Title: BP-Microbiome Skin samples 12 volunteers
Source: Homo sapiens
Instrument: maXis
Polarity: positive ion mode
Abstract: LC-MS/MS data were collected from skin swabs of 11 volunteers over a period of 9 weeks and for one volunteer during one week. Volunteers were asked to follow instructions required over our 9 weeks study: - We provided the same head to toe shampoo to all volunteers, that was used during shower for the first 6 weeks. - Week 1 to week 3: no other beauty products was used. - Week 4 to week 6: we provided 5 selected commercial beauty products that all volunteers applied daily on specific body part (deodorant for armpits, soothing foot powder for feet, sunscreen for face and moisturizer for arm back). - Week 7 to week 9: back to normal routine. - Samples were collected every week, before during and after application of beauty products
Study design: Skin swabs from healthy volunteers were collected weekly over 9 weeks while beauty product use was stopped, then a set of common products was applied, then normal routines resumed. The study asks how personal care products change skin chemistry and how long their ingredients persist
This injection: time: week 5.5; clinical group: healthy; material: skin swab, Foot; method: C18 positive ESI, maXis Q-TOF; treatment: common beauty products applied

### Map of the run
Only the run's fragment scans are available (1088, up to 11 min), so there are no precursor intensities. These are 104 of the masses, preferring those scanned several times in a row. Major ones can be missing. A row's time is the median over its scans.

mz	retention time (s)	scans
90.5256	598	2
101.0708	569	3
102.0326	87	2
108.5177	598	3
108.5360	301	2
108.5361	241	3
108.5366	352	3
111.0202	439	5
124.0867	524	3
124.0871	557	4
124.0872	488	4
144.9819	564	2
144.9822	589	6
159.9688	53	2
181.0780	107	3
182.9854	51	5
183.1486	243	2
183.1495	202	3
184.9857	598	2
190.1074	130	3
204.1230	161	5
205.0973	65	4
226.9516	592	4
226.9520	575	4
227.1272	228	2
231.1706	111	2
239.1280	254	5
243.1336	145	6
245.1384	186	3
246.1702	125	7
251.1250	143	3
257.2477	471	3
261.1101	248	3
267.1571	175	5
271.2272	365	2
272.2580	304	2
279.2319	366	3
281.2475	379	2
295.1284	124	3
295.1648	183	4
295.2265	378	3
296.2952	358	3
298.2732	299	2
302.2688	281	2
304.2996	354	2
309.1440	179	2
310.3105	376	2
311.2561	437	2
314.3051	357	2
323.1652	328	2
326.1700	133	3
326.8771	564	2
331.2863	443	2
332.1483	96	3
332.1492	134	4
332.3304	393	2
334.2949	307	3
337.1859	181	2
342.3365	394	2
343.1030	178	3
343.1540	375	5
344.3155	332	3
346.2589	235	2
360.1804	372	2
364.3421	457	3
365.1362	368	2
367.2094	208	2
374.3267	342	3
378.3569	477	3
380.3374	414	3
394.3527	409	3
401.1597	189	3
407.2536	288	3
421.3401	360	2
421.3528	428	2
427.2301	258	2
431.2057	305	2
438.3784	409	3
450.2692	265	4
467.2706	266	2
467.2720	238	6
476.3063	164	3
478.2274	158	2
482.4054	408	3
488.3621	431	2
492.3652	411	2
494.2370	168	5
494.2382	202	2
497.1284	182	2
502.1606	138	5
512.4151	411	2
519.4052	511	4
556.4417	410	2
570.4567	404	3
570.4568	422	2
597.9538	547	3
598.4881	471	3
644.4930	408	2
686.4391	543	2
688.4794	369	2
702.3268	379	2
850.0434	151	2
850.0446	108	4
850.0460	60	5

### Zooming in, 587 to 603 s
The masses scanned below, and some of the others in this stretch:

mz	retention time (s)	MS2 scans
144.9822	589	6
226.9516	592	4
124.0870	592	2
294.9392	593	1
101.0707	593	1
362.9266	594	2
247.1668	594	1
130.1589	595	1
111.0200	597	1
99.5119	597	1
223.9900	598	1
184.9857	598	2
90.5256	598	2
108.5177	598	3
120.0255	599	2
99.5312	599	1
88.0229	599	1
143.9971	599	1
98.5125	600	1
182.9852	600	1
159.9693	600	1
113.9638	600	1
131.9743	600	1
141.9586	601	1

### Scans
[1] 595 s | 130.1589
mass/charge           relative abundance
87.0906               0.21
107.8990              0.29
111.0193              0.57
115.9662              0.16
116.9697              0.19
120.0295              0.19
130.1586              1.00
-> Ion formula probably C8H20N+. A better scan would help confirm this. Much of the strong signal is not assigned to this ion.

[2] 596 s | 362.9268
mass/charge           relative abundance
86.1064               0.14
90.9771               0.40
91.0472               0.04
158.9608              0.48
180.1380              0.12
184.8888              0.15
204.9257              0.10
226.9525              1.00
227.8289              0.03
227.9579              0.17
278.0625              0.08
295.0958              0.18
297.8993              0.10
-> Reads as salt cluster ion.

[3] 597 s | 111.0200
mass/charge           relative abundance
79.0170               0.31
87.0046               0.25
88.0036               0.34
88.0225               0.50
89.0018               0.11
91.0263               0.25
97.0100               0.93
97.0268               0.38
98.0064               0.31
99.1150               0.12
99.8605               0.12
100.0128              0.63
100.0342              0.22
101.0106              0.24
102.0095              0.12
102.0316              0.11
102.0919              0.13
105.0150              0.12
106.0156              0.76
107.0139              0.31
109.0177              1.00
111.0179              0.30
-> Ion formula probably C2H8O3P+. A better scan would help confirm this. Much of the strong signal is not assigned to this ion.

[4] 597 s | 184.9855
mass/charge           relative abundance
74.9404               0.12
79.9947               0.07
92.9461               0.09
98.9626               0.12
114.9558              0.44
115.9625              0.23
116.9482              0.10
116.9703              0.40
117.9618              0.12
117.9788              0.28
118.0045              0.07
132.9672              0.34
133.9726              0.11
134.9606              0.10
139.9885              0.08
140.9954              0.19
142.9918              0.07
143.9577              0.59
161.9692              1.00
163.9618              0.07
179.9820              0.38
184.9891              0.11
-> Reads as inorganic or metal-containing ion.

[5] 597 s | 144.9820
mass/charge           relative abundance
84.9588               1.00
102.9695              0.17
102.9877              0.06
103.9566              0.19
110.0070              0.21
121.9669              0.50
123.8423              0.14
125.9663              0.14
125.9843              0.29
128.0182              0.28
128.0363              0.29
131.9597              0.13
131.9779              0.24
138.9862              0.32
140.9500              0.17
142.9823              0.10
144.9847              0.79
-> Reads as inorganic or metal-containing ion.

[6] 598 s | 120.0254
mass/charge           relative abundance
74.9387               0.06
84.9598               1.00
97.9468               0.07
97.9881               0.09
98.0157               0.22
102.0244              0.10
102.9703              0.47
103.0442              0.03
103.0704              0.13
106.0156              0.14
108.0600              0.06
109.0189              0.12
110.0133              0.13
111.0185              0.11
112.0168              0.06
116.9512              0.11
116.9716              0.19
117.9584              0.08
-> Reads as inorganic or metal-containing ion. A better scan would help confirm this.

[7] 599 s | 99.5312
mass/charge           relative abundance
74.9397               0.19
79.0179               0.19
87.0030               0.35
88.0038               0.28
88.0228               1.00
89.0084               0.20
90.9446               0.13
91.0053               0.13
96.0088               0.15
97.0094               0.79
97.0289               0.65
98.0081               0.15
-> No confident match or formula.

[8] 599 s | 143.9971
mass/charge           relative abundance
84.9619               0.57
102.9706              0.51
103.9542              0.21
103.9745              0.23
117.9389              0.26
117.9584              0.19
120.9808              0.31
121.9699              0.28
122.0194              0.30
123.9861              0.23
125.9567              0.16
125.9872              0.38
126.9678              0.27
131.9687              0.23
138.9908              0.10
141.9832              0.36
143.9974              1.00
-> Reads as inorganic or metal-containing ion. A better scan would help confirm this.

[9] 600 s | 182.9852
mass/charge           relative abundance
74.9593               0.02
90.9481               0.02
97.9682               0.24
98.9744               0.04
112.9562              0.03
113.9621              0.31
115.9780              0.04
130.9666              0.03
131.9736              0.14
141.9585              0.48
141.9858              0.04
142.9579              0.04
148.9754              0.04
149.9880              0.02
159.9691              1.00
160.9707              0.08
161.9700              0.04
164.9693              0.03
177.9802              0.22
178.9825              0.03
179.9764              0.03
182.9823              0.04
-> Reads as inorganic or metal-containing ion.

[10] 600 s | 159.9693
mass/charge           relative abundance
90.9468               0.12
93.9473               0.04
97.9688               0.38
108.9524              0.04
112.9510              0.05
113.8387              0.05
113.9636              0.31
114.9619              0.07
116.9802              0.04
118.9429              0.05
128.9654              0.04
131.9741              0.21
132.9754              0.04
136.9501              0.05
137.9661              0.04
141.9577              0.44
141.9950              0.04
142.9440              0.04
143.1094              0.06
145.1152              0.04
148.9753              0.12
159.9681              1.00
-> Reads as inorganic or metal-containing ion.

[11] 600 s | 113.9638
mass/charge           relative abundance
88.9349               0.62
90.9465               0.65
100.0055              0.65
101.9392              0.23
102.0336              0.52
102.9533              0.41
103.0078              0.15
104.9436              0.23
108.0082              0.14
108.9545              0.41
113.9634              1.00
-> Reads as inorganic or metal-containing ion. A better scan would help confirm this.

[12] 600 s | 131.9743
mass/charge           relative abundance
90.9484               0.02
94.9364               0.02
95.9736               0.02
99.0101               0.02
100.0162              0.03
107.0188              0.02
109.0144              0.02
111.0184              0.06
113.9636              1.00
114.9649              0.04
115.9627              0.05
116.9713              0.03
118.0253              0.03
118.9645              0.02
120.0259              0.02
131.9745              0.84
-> Reads as inorganic or metal-containing ion.

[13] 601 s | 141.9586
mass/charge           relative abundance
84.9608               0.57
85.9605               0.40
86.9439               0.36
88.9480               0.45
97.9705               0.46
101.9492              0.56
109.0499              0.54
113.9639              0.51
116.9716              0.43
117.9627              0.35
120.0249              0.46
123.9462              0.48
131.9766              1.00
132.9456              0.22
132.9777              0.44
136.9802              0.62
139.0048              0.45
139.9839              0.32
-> Reads as inorganic or metal-containing ion. A better scan would help confirm this.

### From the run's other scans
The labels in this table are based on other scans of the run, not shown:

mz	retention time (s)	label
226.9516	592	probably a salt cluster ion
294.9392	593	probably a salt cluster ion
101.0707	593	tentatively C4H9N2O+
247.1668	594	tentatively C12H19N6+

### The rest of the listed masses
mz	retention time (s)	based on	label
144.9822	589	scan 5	probably an inorganic or metal-containing ion
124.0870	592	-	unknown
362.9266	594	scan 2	probably a salt cluster ion
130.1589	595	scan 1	tentatively C8H20N+ (the spectrum may be mixed)
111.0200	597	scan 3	tentatively C2H8O3P+ (the spectrum may be mixed)
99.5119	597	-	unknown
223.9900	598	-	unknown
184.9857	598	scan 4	probably an inorganic or metal-containing ion
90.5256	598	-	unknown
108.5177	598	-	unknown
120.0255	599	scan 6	probably an inorganic or metal-containing ion
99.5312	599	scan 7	unknown
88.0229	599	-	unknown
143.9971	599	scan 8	probably an inorganic or metal-containing ion
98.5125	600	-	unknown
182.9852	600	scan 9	probably an inorganic or metal-containing ion
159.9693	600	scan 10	probably an inorganic or metal-containing ion
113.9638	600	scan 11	probably an inorganic or metal-containing ion
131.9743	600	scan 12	probably an inorganic or metal-containing ion
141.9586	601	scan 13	probably an inorganic or metal-containing ion